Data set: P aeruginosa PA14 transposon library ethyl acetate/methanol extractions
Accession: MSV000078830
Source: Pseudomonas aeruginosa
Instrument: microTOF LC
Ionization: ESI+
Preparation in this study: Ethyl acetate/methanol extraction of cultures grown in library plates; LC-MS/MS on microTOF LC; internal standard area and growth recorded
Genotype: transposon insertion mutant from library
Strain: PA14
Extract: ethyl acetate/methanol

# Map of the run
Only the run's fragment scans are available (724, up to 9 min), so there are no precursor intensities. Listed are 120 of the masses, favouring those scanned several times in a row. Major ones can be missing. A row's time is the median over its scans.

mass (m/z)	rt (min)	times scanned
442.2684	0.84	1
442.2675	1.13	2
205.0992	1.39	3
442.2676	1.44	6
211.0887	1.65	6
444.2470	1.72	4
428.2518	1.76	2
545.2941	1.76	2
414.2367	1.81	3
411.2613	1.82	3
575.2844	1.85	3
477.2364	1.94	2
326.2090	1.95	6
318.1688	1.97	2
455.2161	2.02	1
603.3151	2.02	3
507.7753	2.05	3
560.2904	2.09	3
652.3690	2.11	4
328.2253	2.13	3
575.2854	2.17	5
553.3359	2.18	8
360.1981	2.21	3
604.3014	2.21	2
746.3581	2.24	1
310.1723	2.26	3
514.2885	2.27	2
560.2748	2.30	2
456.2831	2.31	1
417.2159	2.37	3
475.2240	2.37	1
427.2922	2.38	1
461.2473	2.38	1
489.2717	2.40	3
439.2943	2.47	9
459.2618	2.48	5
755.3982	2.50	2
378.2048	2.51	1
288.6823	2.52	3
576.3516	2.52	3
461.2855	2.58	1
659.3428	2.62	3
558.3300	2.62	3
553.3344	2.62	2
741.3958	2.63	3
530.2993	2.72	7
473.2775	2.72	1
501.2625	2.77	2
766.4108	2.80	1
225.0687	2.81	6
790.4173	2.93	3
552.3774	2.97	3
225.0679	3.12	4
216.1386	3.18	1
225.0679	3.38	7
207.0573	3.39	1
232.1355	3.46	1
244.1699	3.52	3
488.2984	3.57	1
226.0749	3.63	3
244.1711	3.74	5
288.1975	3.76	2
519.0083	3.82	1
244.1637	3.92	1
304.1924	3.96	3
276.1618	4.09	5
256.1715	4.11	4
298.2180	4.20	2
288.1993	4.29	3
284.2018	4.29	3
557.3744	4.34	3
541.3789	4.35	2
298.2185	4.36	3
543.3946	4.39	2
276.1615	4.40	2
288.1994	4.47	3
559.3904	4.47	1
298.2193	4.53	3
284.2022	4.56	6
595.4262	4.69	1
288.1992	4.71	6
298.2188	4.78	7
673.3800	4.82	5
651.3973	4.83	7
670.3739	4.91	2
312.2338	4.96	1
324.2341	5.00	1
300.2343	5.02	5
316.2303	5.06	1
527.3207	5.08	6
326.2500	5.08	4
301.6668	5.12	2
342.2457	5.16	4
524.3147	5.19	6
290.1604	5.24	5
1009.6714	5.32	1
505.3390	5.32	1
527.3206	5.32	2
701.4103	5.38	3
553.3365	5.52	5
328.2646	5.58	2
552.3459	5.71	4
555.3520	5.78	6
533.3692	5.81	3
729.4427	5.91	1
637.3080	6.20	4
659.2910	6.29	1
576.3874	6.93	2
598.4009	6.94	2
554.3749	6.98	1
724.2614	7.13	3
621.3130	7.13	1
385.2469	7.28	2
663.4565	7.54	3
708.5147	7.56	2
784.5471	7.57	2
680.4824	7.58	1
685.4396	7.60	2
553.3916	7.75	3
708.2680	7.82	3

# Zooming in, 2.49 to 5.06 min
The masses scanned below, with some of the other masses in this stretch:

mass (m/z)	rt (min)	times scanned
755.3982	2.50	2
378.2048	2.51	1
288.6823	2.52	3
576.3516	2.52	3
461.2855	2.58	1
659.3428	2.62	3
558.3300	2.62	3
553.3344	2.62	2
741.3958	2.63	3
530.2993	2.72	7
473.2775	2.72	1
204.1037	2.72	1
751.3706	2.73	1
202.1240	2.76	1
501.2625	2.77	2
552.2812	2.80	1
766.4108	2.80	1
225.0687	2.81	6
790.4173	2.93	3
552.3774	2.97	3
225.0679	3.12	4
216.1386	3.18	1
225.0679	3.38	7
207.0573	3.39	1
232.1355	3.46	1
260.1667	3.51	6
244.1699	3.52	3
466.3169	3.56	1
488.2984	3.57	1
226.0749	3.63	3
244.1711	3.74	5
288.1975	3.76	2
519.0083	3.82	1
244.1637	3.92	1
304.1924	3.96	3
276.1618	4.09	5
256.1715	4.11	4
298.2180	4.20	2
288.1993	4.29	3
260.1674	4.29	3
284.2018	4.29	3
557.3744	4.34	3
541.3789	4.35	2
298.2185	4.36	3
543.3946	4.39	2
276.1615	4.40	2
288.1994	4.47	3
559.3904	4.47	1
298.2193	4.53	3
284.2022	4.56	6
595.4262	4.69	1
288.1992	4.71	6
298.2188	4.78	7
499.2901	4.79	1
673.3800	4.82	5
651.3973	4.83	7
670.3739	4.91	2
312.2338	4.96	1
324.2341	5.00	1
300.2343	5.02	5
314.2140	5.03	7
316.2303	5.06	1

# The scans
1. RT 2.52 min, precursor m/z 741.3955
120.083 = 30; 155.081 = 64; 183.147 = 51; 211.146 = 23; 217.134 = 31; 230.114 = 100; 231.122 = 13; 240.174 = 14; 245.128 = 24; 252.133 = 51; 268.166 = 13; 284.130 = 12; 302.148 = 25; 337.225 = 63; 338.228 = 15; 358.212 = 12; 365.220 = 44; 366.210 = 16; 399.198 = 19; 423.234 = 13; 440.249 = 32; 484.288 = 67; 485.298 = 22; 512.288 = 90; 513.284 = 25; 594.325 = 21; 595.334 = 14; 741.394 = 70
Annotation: [M+H]+ of C36H52N8O9; a weak lead is CCC(C)C(NC(=O)C1CCCN1C(=O)CNC(=O)C1CCCN1C(=O)C(N)Cc1ccccc1)C(=O)N1CCCC1C(=O)NC(CC(N)=O)C(=O)O or something close to it. (p = 0.63).
Peak assignments: 741.394: precursor; 268.166: C13H22N3O3+; 252.133: C12H18N3O3+; 240.174: C17H22N+; 217.134: C13H17N2O+

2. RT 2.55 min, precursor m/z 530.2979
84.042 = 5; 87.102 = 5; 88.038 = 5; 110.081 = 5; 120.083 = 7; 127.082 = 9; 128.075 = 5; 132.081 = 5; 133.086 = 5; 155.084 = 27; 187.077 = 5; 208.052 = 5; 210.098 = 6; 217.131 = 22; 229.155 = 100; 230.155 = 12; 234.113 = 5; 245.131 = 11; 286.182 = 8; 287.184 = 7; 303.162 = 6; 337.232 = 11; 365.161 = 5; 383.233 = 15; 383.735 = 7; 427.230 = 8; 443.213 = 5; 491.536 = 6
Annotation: [M+H]+ of C27H39N5O6; a weak lead is CCC(C)C(NC(=O)C1CCCN1C(=O)CNC(=O)C1CCCN1C(=O)C(N)Cc1ccccc1)C(=O)O or something close to it. (p = 0.52). Likely class: Polypeptides. This scan alone may not settle the call.
Peak assignments: 443.213: C24H31N2O6+ (C3H9N3 lost); 427.230: C23H31N4O4+; 337.232: C15H33N2O6+; 286.182: C18H24NO2+; 245.131: C19H17+; 234.113: C13H16NO3+; 230.155: C15H20NO+; 229.155: C11H21N2O3+; 217.131: C8H17N4O3+; 187.077: C12H11O2+; 155.084: C12H11+; 132.081: C9H10N+; 88.038: C3H6NO2+
Ranked candidates for C27H39N5O6 [M+H]+: CCC(C)C(NC(=O)C1CCCN1C(=O)CNC(=O)C1CCCN1C(=O)C(N)Cc1ccccc1)C(=O)O, p=0.33; CC(C)CC(NC(=O)C1CCCN1C(=O)CNC(=O)C1CCCN1C(=O)C(N)Cc1ccccc1)C(=O)O (in silico), p=0.07; CCC(C)C(NC(=O)C1CCCN1C(=O)C(Cc1ccccc1)NC(=O)C1CCCN1C(=O)CN)C(=O)O, p=0.03; not listed, p=0.57

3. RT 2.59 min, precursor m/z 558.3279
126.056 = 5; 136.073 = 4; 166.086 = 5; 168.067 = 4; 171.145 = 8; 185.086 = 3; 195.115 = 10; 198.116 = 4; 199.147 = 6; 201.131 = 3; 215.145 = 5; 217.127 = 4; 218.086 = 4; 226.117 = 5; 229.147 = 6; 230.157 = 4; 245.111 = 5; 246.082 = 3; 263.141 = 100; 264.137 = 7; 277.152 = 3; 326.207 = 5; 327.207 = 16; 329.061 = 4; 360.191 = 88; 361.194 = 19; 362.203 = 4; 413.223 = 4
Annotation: [M+H]+ of C29H43N5O6; probably CC(C)C(N)C(=O)NC(C(=O)N1CCCC1C(=O)N1CCCC1C(=O)NC(Cc1ccccc1)C(=O)O)C(C)C or a near isomer. (p = 0.74). Likely class: Polypeptides.
Peak assignments: 327.207: C20H27N2O2+; 245.111: C10H17N2O5+; 229.147: C13H17N4+; 218.086: C6H12N5O4+; 215.145: C15H19O+; 199.147: C15H19+; 166.086: C9H12NO2+; 126.056: C6H8NO2+

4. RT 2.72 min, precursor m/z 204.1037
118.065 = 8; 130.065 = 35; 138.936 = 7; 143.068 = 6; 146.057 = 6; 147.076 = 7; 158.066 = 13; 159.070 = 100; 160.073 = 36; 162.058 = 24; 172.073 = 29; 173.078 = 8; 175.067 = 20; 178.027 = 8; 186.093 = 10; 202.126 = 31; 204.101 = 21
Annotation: Reads as calcium adduct ion (CaC9H19NNa+). (p = 0.65)

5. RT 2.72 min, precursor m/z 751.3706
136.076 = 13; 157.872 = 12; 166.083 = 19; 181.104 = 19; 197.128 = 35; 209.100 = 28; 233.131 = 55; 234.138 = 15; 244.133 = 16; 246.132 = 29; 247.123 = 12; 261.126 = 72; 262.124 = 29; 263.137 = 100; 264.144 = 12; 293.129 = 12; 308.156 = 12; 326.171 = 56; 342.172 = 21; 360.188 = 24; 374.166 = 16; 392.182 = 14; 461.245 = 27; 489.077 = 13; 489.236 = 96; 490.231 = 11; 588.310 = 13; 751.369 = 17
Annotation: Ion C38H51N6O10+, likely [M+H]+ of C38H50N6O10; structure open. (p = 0.86).
Peak assignments: 751.369: precursor; 308.156: C10H22N5O6+; 262.124: C18H16NO+; 247.123: C17H15N2+; 244.133: C15H18NO2+; 233.131: C18H17+; 197.128: C10H17N2O2+; 166.083: C4H12N3O4+; 136.076: C8H10NO+
Ranked candidates for C38H50N6O10 [M+H]+: CC(C)C(NC(=O)C1CCCN1C(=O)C(N)Cc1ccc(O)cc1)C(=O)NC(CCC(=O)O)C(=O)N1CCCC1C(=O)NC(Cc1ccccc1)C(=O)O, p=0.54; CC(C)C(NC(=O)C(N)Cc1ccc(O)cc1)C(=O)N1CCCC1C(=O)NC(CCC(=O)O)C(=O)N1CCCC1C(=O)NC(Cc1ccccc1)C(=O)O, p=0.11; not listed, p=0.35

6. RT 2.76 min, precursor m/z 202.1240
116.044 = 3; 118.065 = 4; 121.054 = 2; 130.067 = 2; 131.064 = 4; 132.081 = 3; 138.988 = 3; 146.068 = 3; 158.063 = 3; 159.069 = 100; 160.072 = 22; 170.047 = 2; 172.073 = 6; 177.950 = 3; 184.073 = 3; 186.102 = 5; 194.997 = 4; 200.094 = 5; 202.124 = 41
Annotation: Tentatively 2-butyl-1H-quinolin-4-one, CCCCc1cc(=O)c2ccccc2[nH]1 (C13H15NO, [M+H]+). This scan alone may not settle the call. (p = 0.51).
Ranked candidates for C13H15NO [M+H]+: 2-butyl-1H-quinolin-4-one, CCCCc1cc(=O)c2ccccc2[nH]1, p=0.51; 2-(2-methylpropyl)-1H-quinolin-4-one, CC(C)Cc1cc(=O)c2ccccc2[nH]1, p=0.05; 3-butyl-1H-quinolin-4-one, CCCCc1c[nH]c2ccccc2c1=O, p=0.03; not listed, p=0.41

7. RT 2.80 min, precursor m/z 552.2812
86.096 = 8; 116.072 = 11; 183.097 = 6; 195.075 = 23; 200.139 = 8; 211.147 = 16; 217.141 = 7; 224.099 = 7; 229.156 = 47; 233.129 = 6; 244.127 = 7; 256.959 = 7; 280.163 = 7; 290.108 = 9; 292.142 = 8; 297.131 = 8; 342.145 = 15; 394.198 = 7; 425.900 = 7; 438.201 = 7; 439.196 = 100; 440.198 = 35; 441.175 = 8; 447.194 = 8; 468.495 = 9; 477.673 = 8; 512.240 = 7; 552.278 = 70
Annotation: This mass peaks at the same time as that of scan 2, and the two masses fit one molecule, C27H39N5O6, as [M+H]+ there and [M+Na]+ here. So this ion is probably C27H39N5NaO6+.
Peak assignments: 552.278: precursor; 447.194: C24H28N2NaO5+; 116.072: C5H10NO2+; 86.096: C5H12N+
Ranked candidates for C27H39N5O6 [M+Na]+: CC(C)CC(NC(=O)C1CCCN1C(=O)C(Cc1ccccc1)NC(=O)C1CCCN1C(=O)CN)C(=O)O, p=0.05; CCC(C)C(NC(=O)C1CCCN1C(=O)C(Cc1ccccc1)NC(=O)C1CCCN1C(=O)CN)C(=O)O, p=0.04; CCC(C)C(NC(=O)C1CCCN1C(=O)C(Cc1ccccc1)NC(=O)CNC(=O)C1CCCN1)C(=O)O (in silico), p=0.04; not listed, p=0.87

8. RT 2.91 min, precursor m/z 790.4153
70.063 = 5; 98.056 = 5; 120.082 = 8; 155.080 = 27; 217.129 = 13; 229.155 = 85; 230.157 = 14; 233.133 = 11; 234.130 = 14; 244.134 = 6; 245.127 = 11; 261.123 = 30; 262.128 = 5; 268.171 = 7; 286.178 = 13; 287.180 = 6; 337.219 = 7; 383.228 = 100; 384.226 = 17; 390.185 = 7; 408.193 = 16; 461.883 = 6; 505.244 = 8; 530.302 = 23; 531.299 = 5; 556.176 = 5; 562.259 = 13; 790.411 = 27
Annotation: [M+H]+ of C41H55N7O9; a weak lead is CCC(C)C(NC(=O)C1CCCN1C(=O)CNC(=O)C1CCCN1C(=O)C(Cc1ccccc1)NC(=O)C1CCCN1C(=O)C(N)Cc1ccc(O)cc1)C(=O)O or something close to it. (p = 0.60).
Peak assignments: 790.411: precursor; 556.176: C24H26N7O9+; 261.123: C14H17N2O3+; 229.155: C11H21N2O3+; 217.129: C8H17N4O3+; 155.080: C7H11N2O2+; 120.082: C8H10N+; 70.063: C4H8N+

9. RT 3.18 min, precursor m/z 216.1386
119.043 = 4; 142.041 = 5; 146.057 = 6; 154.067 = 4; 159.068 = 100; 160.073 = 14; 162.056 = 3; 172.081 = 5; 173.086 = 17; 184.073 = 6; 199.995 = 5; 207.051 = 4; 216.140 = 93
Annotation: Ion C14H18NO+, likely [M+H]+ of C14H17NO; structure open. This scan alone may not settle the call. (p = 0.74).
Ranked candidates for C14H17NO [M+H]+: Pseudane V, CCCCCc1cc(=O)c2ccccc2[nH]1, p=0.18; not listed, p=0.82

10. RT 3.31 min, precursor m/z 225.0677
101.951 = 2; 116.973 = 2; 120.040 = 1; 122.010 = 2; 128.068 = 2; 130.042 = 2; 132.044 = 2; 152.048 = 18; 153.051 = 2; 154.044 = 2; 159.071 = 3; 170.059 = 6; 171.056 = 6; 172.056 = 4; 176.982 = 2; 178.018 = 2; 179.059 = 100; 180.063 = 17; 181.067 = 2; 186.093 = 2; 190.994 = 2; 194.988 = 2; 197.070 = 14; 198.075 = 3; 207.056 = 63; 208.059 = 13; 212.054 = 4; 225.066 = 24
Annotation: phenazine-1-carboxylic acid, O=C(O)c1cccc2nc3ccccc3nc12; C13H8N2O2, [M+H]+. No standard was run. (p = 0.99).
Peak assignments: 225.066: precursor; 207.056: C13H7N2O+ (H2O lost); 197.070: C12H9N2O+ (CO lost); 179.059: C12H7N2+ (CH2O2 lost); 171.056: C10H7N2O+ (C3H2O lost); 170.059: C11H8NO+ (C2HNO lost); 152.048: C11H6N+ (C2H3NO2 lost)
Ranked candidates for C13H8N2O2 [M+H]+: phenazine-1-carboxylic acid, O=C(O)c1cccc2nc3ccccc3nc12, p=0.99; not listed, p=0.01

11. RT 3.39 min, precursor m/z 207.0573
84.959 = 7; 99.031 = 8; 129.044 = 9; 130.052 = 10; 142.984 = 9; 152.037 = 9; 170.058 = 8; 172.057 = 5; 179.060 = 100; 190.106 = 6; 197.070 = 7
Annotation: Elutes with scan 10, and together they fit one molecule, C13H8N2O2, as [M+H]+ there and [M+H-H2O]+ here. So this ion is probably C13H7N2O+.
Peak assignments: 179.060: C12H7N2+ (CO lost)

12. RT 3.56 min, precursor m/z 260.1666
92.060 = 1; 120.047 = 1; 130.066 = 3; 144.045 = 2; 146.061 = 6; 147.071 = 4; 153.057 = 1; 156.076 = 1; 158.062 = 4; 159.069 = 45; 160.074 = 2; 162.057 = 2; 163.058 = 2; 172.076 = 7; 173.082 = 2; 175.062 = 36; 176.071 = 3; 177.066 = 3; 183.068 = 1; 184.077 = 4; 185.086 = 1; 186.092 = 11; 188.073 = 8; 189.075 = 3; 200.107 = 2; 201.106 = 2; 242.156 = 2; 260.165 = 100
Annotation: Reads as calcium adduct ion (CaC15H26N+). (p = 0.70)

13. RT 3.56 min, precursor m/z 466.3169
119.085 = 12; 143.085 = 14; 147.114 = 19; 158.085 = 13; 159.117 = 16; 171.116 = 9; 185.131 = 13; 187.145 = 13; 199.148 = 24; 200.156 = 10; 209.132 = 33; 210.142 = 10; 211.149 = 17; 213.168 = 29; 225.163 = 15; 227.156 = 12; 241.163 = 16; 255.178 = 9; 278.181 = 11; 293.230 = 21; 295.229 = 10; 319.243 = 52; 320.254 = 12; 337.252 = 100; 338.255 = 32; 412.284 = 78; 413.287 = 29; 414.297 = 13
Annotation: Tentatively glycocholic acid, CC(CCC(=O)NCC(=O)O)C1CCC2C3C(O)CC4CC(O)CCC4(C)C3CC(O)C12C (C26H43NO6, [M+H]+). (p = 0.53). Likely class: Steroids and steroid derivatives.
Peak assignments: 412.284: C26H38NO3+ (3 H2O lost); 337.252: C24H33O+; 319.243: C24H31+; 295.229: C18H31O3+; 293.230: C15H33O5+; 225.163: C17H21+; 211.149: C16H19+; 209.132: C16H17+; 199.148: C15H19+; 185.131: C14H17+; 171.116: C13H15+; 159.117: C12H15+; 143.085: C11H11+; 119.085: C9H11+
Ranked candidates for C26H43NO6 [M+H]+: glycocholic acid, CC(CCC(=O)NCC(=O)O)C1CCC2C3C(O)CC4CC(O)CCC4(C)C3CC(O)C12C, p=0.53; CC(CCC(=O)NCC(=O)O)C1CCC2C3(O)CCC4CC(O)CCC4(C)C3CC(O)C12C, p=0.06; not listed, p=0.41

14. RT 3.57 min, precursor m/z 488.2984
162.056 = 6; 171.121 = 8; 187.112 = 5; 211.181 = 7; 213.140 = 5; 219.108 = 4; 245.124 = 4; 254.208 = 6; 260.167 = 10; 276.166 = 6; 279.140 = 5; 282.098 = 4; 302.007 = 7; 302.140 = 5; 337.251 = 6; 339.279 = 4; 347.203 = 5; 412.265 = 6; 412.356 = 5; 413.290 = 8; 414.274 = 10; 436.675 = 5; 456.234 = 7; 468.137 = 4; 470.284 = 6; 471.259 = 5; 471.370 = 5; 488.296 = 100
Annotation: Appears at about the same time as scan 13, and the two masses fit one molecule, C26H43NO6, as [M+H]+ there and [M+Na]+ here. [M+Na]+ of C26H43NO6; probably glycocholic acid, CC(CCC(=O)NCC(=O)O)C1CCC2C3C(O)CC4CC(O)CCC4(C)C3CC(O)C12C or a near isomer. (p = 0.86). Likely class: Steroids and steroid derivatives. This scan alone may not settle the call.
Peak assignments: 488.296: precursor; 470.284: C26H41NNaO5+ (H2O lost); 347.203: C24H27O2+; 260.167: C16H22NO2+; 254.208: C13H29NNaO2+; 187.112: C13H15O+; 162.056: C9H8NO2+
Ranked candidates for C26H43NO6 [M+Na]+: glycocholic acid, CC(CCC(=O)NCC(=O)O)C1CCC2C3C(O)CC4CC(O)CCC4(C)C3CC(O)C12C, p=0.29; glycohyocholic acid, CC(CCC(=O)NCC(=O)O)C1CCC2C3C(O)C(O)C4CC(O)CCC4(C)C3CCC12C, p=0.09; CC(CCC(=O)NCC(=O)O)C1CCC2C3(O)CCC4CC(O)CCC4(C)C3CC(O)C12C, p=0.04; CC(CCC(=O)O)C1CCC2C3C(O)CC4CC(OC(=O)CN)CCC4(C)C3CC(O)C12C, p=0.03; not listed, p=0.55

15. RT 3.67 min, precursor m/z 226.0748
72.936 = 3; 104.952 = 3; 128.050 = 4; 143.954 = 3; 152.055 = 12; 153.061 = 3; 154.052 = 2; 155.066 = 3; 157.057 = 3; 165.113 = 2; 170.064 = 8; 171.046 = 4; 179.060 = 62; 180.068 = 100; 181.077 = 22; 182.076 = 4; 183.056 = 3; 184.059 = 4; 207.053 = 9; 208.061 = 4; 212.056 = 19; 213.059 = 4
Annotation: Reads as calcium adduct ion (CaC6H18O6+). This scan alone may not settle the call. (p = 0.71)

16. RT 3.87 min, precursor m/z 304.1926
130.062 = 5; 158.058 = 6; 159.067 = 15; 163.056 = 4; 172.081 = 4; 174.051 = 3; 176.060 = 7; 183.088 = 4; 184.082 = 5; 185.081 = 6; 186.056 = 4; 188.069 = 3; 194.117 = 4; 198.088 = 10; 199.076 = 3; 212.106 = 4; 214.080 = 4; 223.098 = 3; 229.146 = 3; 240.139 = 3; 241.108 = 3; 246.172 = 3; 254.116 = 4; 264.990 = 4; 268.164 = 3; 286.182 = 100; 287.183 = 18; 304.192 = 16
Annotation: Best ion formula, uncertain: C18H26NO3+. (p = 0.61).
Peak assignments: 304.192: precursor; 286.182: C18H24NO2+ (H2O lost); 158.058: C10H8NO+

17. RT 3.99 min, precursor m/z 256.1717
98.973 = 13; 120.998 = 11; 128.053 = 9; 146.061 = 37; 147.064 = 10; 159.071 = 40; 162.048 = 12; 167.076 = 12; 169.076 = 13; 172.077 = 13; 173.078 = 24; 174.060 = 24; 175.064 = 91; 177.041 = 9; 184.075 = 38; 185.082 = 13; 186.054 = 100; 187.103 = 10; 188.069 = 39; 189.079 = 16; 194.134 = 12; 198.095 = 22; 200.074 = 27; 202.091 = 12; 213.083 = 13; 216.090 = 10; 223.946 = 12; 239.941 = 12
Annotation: Reads as calcium adduct ion (CaC13H28O2+). Possibly formed in the source. (p = 0.89)

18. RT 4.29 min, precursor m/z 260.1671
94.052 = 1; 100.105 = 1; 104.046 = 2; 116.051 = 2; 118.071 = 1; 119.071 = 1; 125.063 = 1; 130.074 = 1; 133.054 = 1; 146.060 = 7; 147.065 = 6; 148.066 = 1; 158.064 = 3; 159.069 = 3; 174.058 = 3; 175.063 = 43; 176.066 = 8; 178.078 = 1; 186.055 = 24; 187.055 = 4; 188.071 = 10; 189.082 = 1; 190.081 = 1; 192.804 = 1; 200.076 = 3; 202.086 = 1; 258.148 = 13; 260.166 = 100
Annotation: Best ion formula, uncertain: C16H22NO2+. This scan alone may not settle the call. (p = 0.66).
Peak assignments: 260.166: precursor; 188.071: C11H10NO2+ (C5H12 lost); 146.060: C9H8NO+
Ranked candidates for C16H21NO2 [M+H]+: 2-heptyl-3-hydroxy-4(1H)-Quinolone, CCCCCCCc1nc2ccccc2c(O)c1O, p=0.12; not listed, p=0.88

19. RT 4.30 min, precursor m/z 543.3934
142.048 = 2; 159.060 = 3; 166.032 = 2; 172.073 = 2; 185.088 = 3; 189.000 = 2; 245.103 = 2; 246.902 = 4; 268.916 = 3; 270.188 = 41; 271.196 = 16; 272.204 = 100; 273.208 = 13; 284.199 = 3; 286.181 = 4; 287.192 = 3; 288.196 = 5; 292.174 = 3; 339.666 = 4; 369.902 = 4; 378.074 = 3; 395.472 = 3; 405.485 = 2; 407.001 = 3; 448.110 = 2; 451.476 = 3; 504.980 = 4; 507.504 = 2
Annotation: Best ion formula, uncertain: C36H51N2O2+. (p = 0.77).
Peak assignments: 288.196: C18H26NO2+; 272.204: C18H26NO+; 270.188: C18H24NO+

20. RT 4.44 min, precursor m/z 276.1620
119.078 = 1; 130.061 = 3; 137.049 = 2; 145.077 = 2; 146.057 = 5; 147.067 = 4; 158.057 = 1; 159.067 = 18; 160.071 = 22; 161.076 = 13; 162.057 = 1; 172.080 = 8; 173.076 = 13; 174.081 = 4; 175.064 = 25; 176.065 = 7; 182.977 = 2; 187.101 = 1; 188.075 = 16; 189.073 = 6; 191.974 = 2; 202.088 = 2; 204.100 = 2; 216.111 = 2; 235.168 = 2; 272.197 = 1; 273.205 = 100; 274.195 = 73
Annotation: Best ion formula, uncertain: C16H22NO3+. Much of the strong signal is not assigned to this ion.

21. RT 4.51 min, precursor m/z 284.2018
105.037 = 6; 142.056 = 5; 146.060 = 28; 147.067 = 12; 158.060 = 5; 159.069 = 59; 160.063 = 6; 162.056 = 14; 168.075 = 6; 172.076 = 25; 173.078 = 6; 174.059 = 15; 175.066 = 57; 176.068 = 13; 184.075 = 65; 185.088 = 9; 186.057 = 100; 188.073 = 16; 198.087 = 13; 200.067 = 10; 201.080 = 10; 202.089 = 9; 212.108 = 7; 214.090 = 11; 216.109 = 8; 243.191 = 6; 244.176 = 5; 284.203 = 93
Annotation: Reads as calcium adduct ion (CaC15H32O2+). (p = 0.81)

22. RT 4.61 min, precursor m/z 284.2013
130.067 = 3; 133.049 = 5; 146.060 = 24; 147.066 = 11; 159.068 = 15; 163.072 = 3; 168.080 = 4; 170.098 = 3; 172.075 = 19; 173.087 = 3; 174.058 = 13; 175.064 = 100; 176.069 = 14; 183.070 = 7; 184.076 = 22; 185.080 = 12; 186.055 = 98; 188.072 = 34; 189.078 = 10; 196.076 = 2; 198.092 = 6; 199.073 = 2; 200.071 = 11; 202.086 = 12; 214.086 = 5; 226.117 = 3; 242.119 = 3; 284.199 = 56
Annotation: Reads as calcium adduct ion (CaC13H30N3O+). (p = 0.91)

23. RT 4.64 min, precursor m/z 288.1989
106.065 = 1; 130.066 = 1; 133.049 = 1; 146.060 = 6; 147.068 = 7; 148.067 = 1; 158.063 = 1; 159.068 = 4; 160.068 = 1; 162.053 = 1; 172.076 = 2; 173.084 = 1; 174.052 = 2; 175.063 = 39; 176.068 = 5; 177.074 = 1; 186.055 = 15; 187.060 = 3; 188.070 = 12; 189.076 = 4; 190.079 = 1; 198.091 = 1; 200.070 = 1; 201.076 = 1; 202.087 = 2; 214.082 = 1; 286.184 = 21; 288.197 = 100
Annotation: Reads as calcium adduct ion (CaC17H30N+). (p = 0.56)

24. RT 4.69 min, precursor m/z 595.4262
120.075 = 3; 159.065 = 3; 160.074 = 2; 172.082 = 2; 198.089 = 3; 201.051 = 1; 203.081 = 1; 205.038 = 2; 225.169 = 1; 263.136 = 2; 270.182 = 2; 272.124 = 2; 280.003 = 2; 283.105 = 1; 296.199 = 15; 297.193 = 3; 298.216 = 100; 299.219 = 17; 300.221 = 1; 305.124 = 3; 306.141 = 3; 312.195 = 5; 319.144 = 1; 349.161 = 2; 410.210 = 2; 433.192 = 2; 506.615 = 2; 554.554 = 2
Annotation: Best ion formula, uncertain: C40H55N2O2+. Another ion of the same compound would help confirm this. (p = 0.80).
Peak assignments: 312.195: C20H26NO2+; 298.216: C20H28NO+; 296.199: C20H26NO+

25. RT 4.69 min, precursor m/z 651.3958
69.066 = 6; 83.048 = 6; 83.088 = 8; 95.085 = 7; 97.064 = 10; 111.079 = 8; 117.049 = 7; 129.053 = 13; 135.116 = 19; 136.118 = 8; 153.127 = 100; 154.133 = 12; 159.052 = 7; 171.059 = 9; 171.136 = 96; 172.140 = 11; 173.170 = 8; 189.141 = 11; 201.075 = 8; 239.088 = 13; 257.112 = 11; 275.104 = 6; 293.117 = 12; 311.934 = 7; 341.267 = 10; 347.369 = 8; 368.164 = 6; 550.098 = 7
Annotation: [M+H]+ of C32H58O13; a weak lead is Rha-Rha-C10-C10, CCCCCCCC(CC(=O)O)OC(=O)CC(CCCCCCC)OC1OC(C)C(O)C(O)C1OC1OC(C)C(O)C(O)C1O or something close to it. (p = 0.56). Likely class: Fatty Acyls.
Peak assignments: 347.369: C25H47+; 341.267: C20H37O4+; 293.117: C19H17O3+; 275.104: C19H15O2+; 239.088: C12H15O5+; 201.075: C9H13O5+; 153.127: C10H17O+; 135.116: C10H15+; 129.053: C6H9O3+; 111.079: C7H11O+; 97.064: C6H9O+; 95.085: C7H11+; 83.048: C5H7O+

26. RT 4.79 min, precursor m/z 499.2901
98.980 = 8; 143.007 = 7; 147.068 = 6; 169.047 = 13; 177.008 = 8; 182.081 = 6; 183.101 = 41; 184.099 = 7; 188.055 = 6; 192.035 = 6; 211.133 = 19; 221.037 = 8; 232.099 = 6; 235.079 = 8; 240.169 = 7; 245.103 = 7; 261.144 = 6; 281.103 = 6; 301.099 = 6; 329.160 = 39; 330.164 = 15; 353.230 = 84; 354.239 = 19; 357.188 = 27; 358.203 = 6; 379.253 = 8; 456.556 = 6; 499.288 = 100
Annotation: [M+Na]+ of C24H44O9; a weak lead is CCCCCCCC(CC(=O)O)OC(=O)CC(CCCCC)OC1OC(C)C(O)C(O)C1O or something close to it. (p = 0.52). Likely class: Fatty Acyls.
Peak assignments: 499.288: precursor; 353.230: C18H34NaO5+; 261.144: C14H22NaO3+; 245.103: C11H17O6+; 211.133: C12H19O3+; 169.047: C6H10NaO4+
Ranked candidates for C24H44O9 [M+Na]+: CCCCCCCC(CC(=O)O)OC(=O)CC(CCCCC)OC1OC(C)C(O)C(O)C1O, p=0.14; CCCCCCCC(CC(=O)OC(CCCCC)CC(=O)O)OC1OC(C)C(O)C(O)C1O (in silico), p=0.05; not listed, p=0.81

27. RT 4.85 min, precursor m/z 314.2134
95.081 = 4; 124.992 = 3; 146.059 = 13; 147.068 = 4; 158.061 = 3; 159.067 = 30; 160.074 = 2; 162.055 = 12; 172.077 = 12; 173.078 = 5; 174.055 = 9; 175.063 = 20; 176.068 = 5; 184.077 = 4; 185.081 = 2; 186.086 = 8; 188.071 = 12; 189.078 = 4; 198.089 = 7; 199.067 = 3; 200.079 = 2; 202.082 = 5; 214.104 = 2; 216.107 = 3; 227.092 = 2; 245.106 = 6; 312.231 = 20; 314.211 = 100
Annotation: Best ion formula, uncertain: C20H28NO2+. (p = 0.74).
Peak assignments: 314.211: precursor; 198.089: C13H12NO+; 188.071: C11H10NO2+; 184.077: C12H10NO+; 174.055: C10H8NO2+; 172.077: C11H10NO+; 162.055: C9H8NO2+; 160.074: C10H10NO+; 158.061: C10H8NO+; 146.059: C9H8NO+
Ranked candidates for C20H27NO2 [M+H]+: 1-hydroxy-2-[(Z)-undec-4-enyl]quinolin-4-one, CCCCCCC=CCCCc1cc(=O)c2ccccc2n1O, p=0.07; 1-methoxy-3-methyl-2-[(E)-non-2-enyl]quinolin-4-one, CCCCCCC=CCc1c(C)c(=O)c2ccccc2n1OC, p=0.05; not listed, p=0.88

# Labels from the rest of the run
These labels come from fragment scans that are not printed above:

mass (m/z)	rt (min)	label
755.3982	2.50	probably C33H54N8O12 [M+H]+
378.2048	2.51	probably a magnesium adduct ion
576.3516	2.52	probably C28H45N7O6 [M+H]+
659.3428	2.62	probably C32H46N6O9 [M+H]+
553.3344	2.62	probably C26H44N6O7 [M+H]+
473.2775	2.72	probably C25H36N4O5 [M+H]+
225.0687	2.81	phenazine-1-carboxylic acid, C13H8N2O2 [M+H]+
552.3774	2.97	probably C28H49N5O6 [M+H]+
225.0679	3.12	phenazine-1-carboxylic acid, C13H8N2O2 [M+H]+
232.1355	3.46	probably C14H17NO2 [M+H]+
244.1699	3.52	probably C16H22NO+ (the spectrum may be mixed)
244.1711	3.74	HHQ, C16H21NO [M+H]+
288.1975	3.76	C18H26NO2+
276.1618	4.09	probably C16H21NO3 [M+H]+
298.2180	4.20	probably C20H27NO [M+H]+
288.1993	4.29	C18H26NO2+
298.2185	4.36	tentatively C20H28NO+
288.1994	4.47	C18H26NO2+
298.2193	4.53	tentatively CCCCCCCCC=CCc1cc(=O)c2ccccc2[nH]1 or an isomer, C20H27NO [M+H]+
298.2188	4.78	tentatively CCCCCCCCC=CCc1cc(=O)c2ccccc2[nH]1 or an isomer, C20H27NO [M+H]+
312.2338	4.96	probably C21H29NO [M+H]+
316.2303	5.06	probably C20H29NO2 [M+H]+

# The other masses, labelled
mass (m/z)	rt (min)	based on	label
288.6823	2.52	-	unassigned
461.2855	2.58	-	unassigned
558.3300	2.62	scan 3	likely CC(C)C(N)C(=O)NC(C(=O)N1CCCC1C(=O)N1CCCC1C(=O)NC(Cc1ccccc1)C(=O)O)C(C)C or an isomer, C29H43N5O6 [M+H]+
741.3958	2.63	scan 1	tentatively CCC(C)C(NC(=O)C1CCCN1C(=O)CNC(=O)C1CCCN1C(=O)C(N)Cc1ccccc1)C(=O)N1CCCC1C(=O)NC(CC(N)=O)C(=O)O or an isomer, C36H52N8O9 [M+H]+
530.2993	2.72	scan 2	tentatively CCC(C)C(NC(=O)C1CCCN1C(=O)CNC(=O)C1CCCN1C(=O)C(N)Cc1ccccc1)C(=O)O or an isomer, C27H39N5O6 [M+H]+
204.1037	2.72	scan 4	probably a calcium adduct ion
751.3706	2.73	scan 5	probably C38H50N6O10 [M+H]+
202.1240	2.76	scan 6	tentatively 2-butyl-1H-quinolin-4-one, C13H15NO [M+H]+
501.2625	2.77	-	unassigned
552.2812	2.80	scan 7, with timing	probably [M+Na]+ of the molecule that gives 530.2993 (C27H39N5O6)
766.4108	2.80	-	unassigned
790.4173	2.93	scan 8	tentatively CCC(C)C(NC(=O)C1CCCN1C(=O)CNC(=O)C1CCCN1C(=O)C(Cc1ccccc1)NC(=O)C1CCCN1C(=O)C(N)Cc1ccc(O)cc1)C(=O)O or an isomer, C41H55N7O9 [M+H]+
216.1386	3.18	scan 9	probably C14H17NO [M+H]+
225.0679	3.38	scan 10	phenazine-1-carboxylic acid, C13H8N2O2 [M+H]+
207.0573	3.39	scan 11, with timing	probably [M+H-H2O]+ of the molecule that gives 225.0679 (phenazine-1-carboxylic acid)
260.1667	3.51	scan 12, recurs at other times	probably a calcium adduct ion (perhaps background, or a peak's tail)
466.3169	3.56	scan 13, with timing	probably [M+H]+ of the molecule that gives 488.2984 (likely glycocholic acid or an isomer)
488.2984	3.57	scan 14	likely glycocholic acid or an isomer, C26H43NO6 [M+Na]+
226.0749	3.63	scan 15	probably a calcium adduct ion
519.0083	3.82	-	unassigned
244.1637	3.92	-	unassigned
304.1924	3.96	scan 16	tentatively C18H26NO3+
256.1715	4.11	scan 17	probably a calcium adduct ion
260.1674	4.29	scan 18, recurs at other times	tentatively C16H22NO2+ (perhaps background, or a peak's tail)
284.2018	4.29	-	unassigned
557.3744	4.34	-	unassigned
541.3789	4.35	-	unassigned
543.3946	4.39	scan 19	tentatively C36H51N2O2+
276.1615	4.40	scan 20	tentatively C16H22NO3+ (the spectrum may be mixed)
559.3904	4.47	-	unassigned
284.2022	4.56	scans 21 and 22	probably a calcium adduct ion
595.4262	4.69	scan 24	tentatively C40H55N2O2+
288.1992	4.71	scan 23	probably a calcium adduct ion
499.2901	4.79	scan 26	tentatively CCCCCCCC(CC(=O)O)OC(=O)CC(CCCCC)OC1OC(C)C(O)C(O)C1O or an isomer, C24H44O9 [M+Na]+
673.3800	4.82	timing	probably [M+Na]+ of the molecule that gives 651.3973 (tentatively Rha-Rha-C10-C10 or an isomer)
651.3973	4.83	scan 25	tentatively Rha-Rha-C10-C10 or an isomer, C32H58O13 [M+H]+
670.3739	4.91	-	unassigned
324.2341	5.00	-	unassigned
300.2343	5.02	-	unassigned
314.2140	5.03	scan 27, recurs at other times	tentatively C20H28NO2+ (perhaps background, or a peak's tail)

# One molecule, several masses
- At 2.72 min, 2 masses probably come from one molecule, tentatively CCC(C)C(NC(=O)C1CCCN1C(=O)CNC(=O)C1CCCN1C(=O)C(N)Cc1ccccc1)C(=O)O or an isomer (C27H39N5O6): 530.2993 [M+H]+ and 552.2812 [M+Na]+.
- At 3.38 min, 2 masses probably come from one molecule, phenazine-1-carboxylic acid (C13H8N2O2): 225.0679 [M+H]+ and 207.0573 [M+H-H2O]+.
- At 3.57 min, 2 masses probably come from one molecule, likely glycocholic acid or an isomer (C26H43NO6): 488.2984 [M+Na]+ and 466.3169 [M+H]+.
- At 4.83 min, 2 masses probably come from one molecule, tentatively Rha-Rha-C10-C10 or an isomer (C32H58O13): 651.3973 [M+H]+ and 673.3800 [M+Na]+.